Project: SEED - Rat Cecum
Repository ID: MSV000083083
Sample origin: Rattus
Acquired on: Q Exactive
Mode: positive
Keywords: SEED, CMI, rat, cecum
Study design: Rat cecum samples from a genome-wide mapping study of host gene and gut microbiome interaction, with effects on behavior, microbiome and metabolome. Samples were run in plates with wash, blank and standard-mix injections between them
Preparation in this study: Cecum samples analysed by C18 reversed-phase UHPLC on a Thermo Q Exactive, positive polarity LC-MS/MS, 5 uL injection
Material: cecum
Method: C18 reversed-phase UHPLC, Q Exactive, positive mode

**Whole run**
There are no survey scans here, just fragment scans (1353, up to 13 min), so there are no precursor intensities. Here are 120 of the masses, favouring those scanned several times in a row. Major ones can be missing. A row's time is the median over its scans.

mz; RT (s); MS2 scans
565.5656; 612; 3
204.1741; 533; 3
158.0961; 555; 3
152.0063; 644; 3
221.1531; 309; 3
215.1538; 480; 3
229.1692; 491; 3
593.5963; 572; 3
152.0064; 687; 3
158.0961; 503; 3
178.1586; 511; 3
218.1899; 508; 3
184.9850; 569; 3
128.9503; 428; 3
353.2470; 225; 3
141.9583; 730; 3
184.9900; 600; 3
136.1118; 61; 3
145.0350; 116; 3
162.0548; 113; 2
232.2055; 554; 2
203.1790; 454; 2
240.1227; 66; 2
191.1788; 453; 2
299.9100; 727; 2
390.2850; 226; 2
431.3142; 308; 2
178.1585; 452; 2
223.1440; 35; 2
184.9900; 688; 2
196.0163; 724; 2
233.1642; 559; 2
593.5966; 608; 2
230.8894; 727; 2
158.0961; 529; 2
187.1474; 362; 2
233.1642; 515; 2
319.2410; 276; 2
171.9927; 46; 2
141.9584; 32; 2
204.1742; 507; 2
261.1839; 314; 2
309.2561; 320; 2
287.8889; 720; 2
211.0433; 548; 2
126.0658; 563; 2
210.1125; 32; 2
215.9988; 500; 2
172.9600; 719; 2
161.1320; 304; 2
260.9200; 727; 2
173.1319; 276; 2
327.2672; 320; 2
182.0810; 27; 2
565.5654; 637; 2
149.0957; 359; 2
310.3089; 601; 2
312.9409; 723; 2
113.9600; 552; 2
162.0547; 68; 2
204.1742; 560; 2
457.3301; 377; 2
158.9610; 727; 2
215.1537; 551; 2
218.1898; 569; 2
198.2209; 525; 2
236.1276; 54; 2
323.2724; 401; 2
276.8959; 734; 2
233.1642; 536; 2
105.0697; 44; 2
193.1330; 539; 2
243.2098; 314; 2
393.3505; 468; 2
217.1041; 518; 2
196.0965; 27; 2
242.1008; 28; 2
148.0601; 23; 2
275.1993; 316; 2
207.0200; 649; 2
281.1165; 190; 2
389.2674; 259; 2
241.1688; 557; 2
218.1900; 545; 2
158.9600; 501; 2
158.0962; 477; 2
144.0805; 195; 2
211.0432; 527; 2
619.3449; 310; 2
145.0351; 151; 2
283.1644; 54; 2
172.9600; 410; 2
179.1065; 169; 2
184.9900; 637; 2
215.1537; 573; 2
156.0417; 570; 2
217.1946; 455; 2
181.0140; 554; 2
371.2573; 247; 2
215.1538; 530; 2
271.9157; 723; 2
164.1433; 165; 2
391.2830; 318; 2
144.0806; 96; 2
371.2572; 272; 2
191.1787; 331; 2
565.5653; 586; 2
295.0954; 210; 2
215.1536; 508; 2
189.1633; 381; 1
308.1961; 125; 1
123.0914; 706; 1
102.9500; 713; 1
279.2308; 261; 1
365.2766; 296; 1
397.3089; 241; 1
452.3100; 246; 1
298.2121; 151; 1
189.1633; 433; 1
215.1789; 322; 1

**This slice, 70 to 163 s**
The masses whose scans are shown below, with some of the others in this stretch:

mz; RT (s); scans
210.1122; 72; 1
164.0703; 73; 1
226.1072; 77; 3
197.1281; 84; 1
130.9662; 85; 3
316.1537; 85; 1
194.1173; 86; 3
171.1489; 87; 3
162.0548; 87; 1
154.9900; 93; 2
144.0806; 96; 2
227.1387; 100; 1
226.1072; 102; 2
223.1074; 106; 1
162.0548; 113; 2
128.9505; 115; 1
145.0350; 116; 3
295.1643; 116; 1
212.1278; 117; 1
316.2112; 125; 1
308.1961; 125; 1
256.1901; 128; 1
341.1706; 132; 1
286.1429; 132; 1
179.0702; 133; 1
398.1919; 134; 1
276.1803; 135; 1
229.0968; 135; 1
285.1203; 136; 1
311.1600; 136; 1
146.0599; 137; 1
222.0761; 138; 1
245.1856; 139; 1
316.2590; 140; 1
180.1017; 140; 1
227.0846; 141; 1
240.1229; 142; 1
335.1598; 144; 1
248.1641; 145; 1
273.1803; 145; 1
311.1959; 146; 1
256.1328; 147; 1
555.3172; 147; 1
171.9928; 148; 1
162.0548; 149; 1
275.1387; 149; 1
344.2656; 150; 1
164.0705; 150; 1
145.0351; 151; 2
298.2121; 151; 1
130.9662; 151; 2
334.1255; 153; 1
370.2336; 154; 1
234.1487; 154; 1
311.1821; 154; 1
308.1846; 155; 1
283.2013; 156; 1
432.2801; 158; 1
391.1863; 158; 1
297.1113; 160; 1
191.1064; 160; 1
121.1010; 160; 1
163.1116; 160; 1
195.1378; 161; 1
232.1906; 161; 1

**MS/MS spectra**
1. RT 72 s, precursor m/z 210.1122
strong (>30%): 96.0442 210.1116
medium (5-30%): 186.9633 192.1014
C11H16NO3+; most likely C11H15NO3 as [M+H]+. No structure assigned.
Peak assignments: 210.1116 C11H16NO3+ precursor | 192.1014 C11H14NO2+ (loss of H2O) | 96.0442 C5H6NO+ (loss of C6H10O2)

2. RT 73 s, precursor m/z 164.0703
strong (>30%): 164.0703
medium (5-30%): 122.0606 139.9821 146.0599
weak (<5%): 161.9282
C9H10NO2+; most likely C9H9NO2 as [M+H]+. No structure assigned.
Structure candidates for C9H9NO2 [M+H]+, most likely first: 7-Hydroxy-3,4-dihydrocarbostyril, O=C1CCc2ccc(O)cc2N1 27% | 2-azaspiro[4.5]deca-6,9-diene-3,8-dione, O=C1C=CC2(C=C1)CNC(=O)C2 9% | 1-(2H-furo[2,3-c]pyridin-6-yl)ethanone, CC(=O)N1C=CC2=CCOC2=C1 7% | none of these 57%
Peak assignments: 164.0703 C9H10NO2+ precursor | 146.0599 C9H8NO+ (loss of H2O) | 122.0606 C7H8NO+ (loss of C2H2O)

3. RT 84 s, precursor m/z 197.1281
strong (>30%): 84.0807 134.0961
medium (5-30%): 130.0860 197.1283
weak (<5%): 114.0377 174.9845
Likely alpha-Amino-1H-pyrrole-1-hexanoic acid, NC(CCCCn1cccc1)C(=O)O (C10H16N2O2, [M+H]+).
Structure candidates for C10H16N2O2 [M+H]+, most likely first: alpha-Amino-1H-pyrrole-1-hexanoic acid, NC(CCCCn1cccc1)C(=O)O 72% | none of these 28%
Peak assignments: 197.1283 C10H17N2O2+ precursor | 134.0961 C9H12N+ (loss of CH5NO2) | 130.0860 C6H12NO2+ (*CCCCC(N)C(=O)O) | 84.0807 C5H10N+ (loss of C5H7NO2)

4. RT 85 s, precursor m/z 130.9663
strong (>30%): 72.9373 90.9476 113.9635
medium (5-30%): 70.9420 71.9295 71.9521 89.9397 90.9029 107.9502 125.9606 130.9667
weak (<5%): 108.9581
Likely inorganic or metal-containing ion.

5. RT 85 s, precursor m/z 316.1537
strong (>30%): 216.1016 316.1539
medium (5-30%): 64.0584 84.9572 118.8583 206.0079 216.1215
Ion formula probably C18H22NO4+.

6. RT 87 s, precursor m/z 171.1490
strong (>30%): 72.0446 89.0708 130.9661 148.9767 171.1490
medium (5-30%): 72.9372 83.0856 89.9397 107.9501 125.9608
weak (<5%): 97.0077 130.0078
Ion formula probably C9H19N2O+. Much of the strong signal is not assigned to this ion.

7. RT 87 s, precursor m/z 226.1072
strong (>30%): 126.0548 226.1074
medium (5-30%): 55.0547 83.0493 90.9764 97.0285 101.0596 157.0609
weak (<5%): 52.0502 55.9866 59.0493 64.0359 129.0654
Ion formula probably C11H16NO4+.
Structure candidates for C11H15NO4 [M+H]+, most likely first: 5-(3-hydroxy-2-methyl-4-oxo-1-pyridinyl)pentanoic acid, Cc1c(O)c(=O)ccn1CCCCC(=O)O 35% | none of these 65%
Peak assignments: 226.1074 C11H16NO4+ precursor | 126.0548 C6H8NO2+ (loss of C5H8O2) | 101.0596 C5H9O2+ (loss of C6H7NO2) | 97.0285 C5H5O2+ (loss of C6H11NO2) | 83.0493 C5H7O+ (loss of C6H9NO3) | 59.0493 C3H7O+ (loss of C8H9NO3) | 55.0547 C4H7+ (loss of C7H9NO4)

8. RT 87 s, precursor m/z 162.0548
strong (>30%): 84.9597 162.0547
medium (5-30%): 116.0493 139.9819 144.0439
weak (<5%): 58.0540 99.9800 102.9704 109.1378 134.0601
Ion formula probably C9H8NO2+.

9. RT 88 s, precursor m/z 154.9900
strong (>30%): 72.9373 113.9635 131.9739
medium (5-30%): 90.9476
Likely inorganic or metal-containing ion.

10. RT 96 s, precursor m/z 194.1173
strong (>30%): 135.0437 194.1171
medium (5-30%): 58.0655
[M]+ of C11H16NO2; best candidate, uncertain: (4-carboxyphenyl)methyl-trimethylazanium, C[N+](C)(C)Cc1ccc(C(=O)O)cc1.
Structure candidates for C11H16NO2 [M]+, most likely first: (4-carboxyphenyl)methyl-trimethylazanium, C[N+](C)(C)Cc1ccc(C(=O)O)cc1 58% | (3-carboxyphenyl)methyl-trimethylazanium, C[N+](C)(C)Cc1cccc(C(=O)O)c1 6% | none of these 36%
Peak assignments: 194.1171 C11H16NO2+ precursor | 135.0437 C8H7O2+ (loss of C3H9N) | 58.0655 C3H8N+ (loss of C8H8O2)

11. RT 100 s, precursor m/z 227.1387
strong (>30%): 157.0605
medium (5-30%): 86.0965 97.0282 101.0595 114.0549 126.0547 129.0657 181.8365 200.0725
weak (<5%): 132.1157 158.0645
[M+H]+ of C11H18N2O3; best candidate, uncertain: pentobarbital, CCCC(C)C1(CC)C(=O)NC(=O)NC1=O.
Structure candidates for C11H18N2O3 [M+H]+, most likely first: pentobarbital, CCCC(C)C1(CC)C(=O)NC(=O)NC1=O 61% | Amobarbital, CCC1(CCC(C)C)C(=O)N=C(O)NC1=O 14% | 5-ethyl-5-pentan-3-yl-1,3-diazinane-2,4,6-trione, CCC(CC)C1(CC)C(=O)NC(=O)NC1=O 8% | none of these 17%
Peak assignments: 157.0605 C6H9N2O3+ (loss of C5H10) | 129.0657 C5H9N2O2+ (loss of C6H10O) | 126.0547 C6H8NO2+ (loss of C5H11NO) | 114.0549 C5H8NO2+ (loss of C6H11NO) | 101.0595 C5H9O2+ (loss of C6H10N2O) | 97.0282 C5H5O2+ (loss of C6H14N2O) | 86.0965 C5H12N+ (loss of C6H7NO3)

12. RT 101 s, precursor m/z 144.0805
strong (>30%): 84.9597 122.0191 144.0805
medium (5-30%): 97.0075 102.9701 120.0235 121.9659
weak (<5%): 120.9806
Ion formula probably C10H10N+. The call may need more than this one scan. Much of the strong signal is not assigned to this ion.

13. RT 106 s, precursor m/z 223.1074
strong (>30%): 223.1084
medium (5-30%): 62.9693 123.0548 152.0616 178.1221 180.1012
C11H15N2O3+; most likely C11H14N2O3 as [M+H]+. No structure assigned.
Peak assignments: 223.1084 C11H15N2O3+ precursor | 180.1012 C10H14NO2+ (loss of HNCO) | 123.0548 C6H7N2O+ (loss of C5H8O2)

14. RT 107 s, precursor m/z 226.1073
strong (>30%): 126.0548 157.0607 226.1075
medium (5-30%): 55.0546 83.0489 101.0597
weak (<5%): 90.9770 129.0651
Ion formula probably C11H16NO4+.
Structure candidates for C11H15NO4 [M+H]+, most likely first: 5-(3-hydroxy-2-methyl-4-oxo-1-pyridinyl)pentanoic acid, Cc1c(O)c(=O)ccn1CCCCC(=O)O 35% | none of these 65%
Peak assignments: 226.1075 C11H16NO4+ precursor | 126.0548 C6H8NO2+ (loss of C5H8O2) | 101.0597 C5H9O2+ (loss of C6H7NO2) | 83.0489 C5H7O+ (loss of C6H9NO3) | 55.0546 C4H7+ (loss of C7H9NO4)

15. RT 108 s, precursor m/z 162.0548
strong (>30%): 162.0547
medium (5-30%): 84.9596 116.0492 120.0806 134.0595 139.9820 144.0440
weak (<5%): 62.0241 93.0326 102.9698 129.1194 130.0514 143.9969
Ion formula probably C9H8NO2+.

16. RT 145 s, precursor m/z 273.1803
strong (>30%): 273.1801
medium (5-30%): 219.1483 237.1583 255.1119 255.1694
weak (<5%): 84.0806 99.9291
Ion formula probably C13H25N2O4+. This scan alone may not settle the call.
Structure candidates for C13H24N2O4 [M+H]+, most likely first: 1,3-bis(2-hydroxybutyl)-5,5-dimethylimidazolidine-2,4-dione, CCC(O)CN1C(=O)N(CC(O)CC)C(C)(C)C1=O 14% | CCCN=C1NC2C(CC(C(C)(C)O)C(O)C2O)O1 3% | none of these 83%
Peak assignments: 273.1801 C13H25N2O4+ precursor | 255.1694 C13H23N2O3+ (loss of H2O) | 237.1583 C13H21N2O2+ (loss of 2 H2O) | 219.1483 C13H19N2O+ (loss of 3 H2O) | 84.0806 C5H10N+ (loss of C8H15NO4)

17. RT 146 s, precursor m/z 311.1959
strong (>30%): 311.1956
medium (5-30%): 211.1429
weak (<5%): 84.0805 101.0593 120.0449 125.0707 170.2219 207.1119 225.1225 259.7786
Ion formula probably C16H27N2O4+.
Peak assignments: 311.1956 C16H27N2O4+ precursor | 225.1225 C11H17N2O3+ (loss of C5H10O) | 211.1429 C11H19N2O2+ (loss of C5H8O2) | 207.1119 C11H15N2O2+ (loss of C5H12O2) | 125.0707 C6H9N2O+ (loss of C10H18O3) | 120.0449 C7H6NO+ (loss of C9H21NO3) | 101.0593 C5H9O2+ | 84.0805 C5H10N+

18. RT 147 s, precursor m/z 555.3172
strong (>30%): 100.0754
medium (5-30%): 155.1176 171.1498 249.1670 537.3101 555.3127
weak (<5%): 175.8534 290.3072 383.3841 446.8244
Small ions: 155.1176 C8H15N2O+, 100.0754 C5H10NO+. No formula scored well. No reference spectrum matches.

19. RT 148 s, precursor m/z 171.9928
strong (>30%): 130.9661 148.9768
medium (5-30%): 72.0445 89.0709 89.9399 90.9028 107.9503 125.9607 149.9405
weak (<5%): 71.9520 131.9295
Likely inorganic or metal-containing ion.

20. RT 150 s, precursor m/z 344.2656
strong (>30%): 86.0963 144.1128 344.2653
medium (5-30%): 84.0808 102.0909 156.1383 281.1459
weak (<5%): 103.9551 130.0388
Small ions: 156.1383 C9H18NO+, 144.1128 C6H14N3O+, 102.0909 C5H12NO+, 86.0963 C5H12N+, 84.0808 C5H10N+. Commonly read as 86.0963 (leucine or isoleucine immonium), though other structures fit. No formula scored well. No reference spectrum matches.

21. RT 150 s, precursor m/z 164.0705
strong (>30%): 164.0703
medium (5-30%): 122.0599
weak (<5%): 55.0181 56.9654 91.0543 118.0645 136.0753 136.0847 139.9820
C9H10NO2+; most likely C9H9NO2 as [M+H]+. No structure assigned. This scan alone may not settle the call.
Structure candidates for C9H9NO2 [M+H]+, most likely first: 7-Hydroxy-3,4-dihydrocarbostyril, O=C1CCc2ccc(O)cc2N1 9% | O=C1CCc2cc(O)ccc2N1 3% | none of these 88%
Peak assignments: 164.0703 C9H10NO2+ precursor | 136.0753 C8H10NO+ (loss of CO) | 122.0599 C7H8NO+ (loss of C2H2O) | 118.0645 C8H8N+ (loss of CH2O2) | 91.0543 C7H7+ (loss of C2H3NO2) | 55.0181 C3H3O+ (loss of C6H7NO)

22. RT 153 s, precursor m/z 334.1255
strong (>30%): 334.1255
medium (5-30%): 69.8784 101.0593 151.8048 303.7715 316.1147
Ion formula probably C15H21NNaO6+.

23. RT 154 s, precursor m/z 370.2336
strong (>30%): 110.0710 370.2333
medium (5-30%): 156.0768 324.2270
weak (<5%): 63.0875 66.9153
Ion formula probably C18H32N3O5+.
Peak assignments: 370.2333 C18H32N3O5+ precursor | 324.2270 C17H30N3O3+ (loss of CH2O2) | 156.0768 C6H10N3O2+ | 110.0710 C5H8N3+

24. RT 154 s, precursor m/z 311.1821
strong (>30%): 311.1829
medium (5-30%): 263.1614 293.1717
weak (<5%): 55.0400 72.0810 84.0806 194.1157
Precursor loses H2O to 293.1717. Small ions: 84.0806 C5H10N+, 72.0810 C4H10N+. Commonly read as 84.0806 (lysine or pipecolate immonium), though other structures fit. No formula scored well. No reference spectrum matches.

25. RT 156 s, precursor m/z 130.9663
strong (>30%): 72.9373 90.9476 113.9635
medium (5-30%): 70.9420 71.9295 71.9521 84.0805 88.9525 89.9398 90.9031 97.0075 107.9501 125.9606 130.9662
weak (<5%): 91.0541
Likely inorganic or metal-containing ion.

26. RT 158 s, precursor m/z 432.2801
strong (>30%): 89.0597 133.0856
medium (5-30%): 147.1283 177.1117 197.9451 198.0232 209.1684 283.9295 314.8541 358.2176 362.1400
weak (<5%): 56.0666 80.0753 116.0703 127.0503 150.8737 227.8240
Likely Nonaethylene glycol, OCCOCCOCCOCCOCCOCCOCCOCCOCCO (C18H38O10, [M+NH4]+). This scan alone may not settle the call.
Structure candidates for C18H38O10 [M+NH4]+, most likely first: Nonaethylene glycol, OCCOCCOCCOCCOCCOCCOCCOCCOCCO 72% | none of these 28%
Peak assignments: 198.0232 C4H8NO8+ | 177.1117 C8H17O4+ (*CCOCCOCCOCCO) | 133.0856 C6H13O3+ (*CCOCCOCCO) | 89.0597 C4H9O2+ (*CCOCCO)

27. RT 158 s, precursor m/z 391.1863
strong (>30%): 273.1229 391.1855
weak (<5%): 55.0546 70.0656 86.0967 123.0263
Small ions: 86.0967 C5H12N+, 70.0656 C4H8N+, 55.0546 C4H7+. No formula scored well. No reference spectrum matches.

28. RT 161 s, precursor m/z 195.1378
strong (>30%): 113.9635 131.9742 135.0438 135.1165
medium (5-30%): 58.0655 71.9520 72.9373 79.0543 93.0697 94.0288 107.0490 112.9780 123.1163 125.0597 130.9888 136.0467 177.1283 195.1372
C12H19O2+; most likely C12H18O2 as [M+H]+. No structure assigned. Much of the strong signal is not assigned to this ion.

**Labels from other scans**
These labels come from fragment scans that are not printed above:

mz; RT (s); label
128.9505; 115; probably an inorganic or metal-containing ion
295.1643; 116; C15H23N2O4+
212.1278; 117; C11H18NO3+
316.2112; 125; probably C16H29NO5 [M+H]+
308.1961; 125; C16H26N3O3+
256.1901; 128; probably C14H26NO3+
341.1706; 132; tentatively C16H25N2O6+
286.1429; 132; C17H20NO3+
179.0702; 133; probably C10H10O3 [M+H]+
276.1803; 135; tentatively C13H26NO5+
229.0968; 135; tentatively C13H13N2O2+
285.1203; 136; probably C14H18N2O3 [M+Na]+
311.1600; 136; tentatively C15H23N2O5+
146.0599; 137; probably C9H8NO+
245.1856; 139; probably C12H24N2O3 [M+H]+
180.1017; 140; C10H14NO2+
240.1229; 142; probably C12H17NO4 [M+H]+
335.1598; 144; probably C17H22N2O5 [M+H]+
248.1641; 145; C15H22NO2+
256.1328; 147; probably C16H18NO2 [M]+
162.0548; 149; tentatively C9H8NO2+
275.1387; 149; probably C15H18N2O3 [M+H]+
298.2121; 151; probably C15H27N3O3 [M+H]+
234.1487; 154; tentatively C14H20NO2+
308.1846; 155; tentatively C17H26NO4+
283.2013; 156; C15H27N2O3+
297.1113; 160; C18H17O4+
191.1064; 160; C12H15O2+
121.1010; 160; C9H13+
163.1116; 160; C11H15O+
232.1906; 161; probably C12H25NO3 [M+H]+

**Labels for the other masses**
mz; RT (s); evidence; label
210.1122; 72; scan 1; probably C11H15NO3 [M+H]+
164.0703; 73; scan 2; probably C9H9NO2 [M+H]+
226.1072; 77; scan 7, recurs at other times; tentatively C11H16NO4+ (perhaps background, or a peak's tail)
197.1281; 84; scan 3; likely alpha-Amino-1H-pyrrole-1-hexanoic acid, C10H16N2O2 [M+H]+
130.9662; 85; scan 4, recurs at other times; probably an inorganic or metal-containing ion (perhaps background, or a peak's tail)
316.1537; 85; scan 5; tentatively C18H22NO4+
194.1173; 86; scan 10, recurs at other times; tentatively (4-carboxyphenyl)methyl-trimethylazanium, C11H16NO2 [M]+, usually a lab contaminant (perhaps background, or a peak's tail)
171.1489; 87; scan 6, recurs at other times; tentatively C9H19N2O+ (the spectrum may be mixed) (perhaps background, or a peak's tail)
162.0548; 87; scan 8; tentatively C9H8NO2+
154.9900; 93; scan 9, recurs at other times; probably an inorganic or metal-containing ion (perhaps background, or a peak's tail)
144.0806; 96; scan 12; tentatively C10H10N+ (the spectrum may be mixed)
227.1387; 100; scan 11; tentatively pentobarbital, C11H18N2O3 [M+H]+
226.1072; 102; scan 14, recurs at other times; tentatively C11H16NO4+ (perhaps background, or a peak's tail)
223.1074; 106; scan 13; probably C11H14N2O3 [M+H]+
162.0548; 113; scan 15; tentatively C9H8NO2+
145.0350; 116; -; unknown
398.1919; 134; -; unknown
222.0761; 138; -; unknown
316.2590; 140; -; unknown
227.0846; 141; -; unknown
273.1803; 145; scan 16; tentatively C13H25N2O4+
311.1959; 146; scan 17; tentatively C16H27N2O4+
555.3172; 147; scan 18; unknown
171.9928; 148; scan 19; probably an inorganic or metal-containing ion
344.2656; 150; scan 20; unknown
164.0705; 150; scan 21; probably C9H9NO2 [M+H]+
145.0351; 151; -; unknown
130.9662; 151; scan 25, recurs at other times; probably an inorganic or metal-containing ion (perhaps background, or a peak's tail)
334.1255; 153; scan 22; tentatively C15H21NNaO6+
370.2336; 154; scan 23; tentatively C18H32N3O5+
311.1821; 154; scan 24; unknown
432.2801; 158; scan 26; likely Nonaethylene glycol, C18H38O10 [M+NH4]+, usually a lab contaminant
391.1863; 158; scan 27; unknown
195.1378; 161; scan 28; probably C12H18O2 [M+H]+ (the spectrum may be mixed)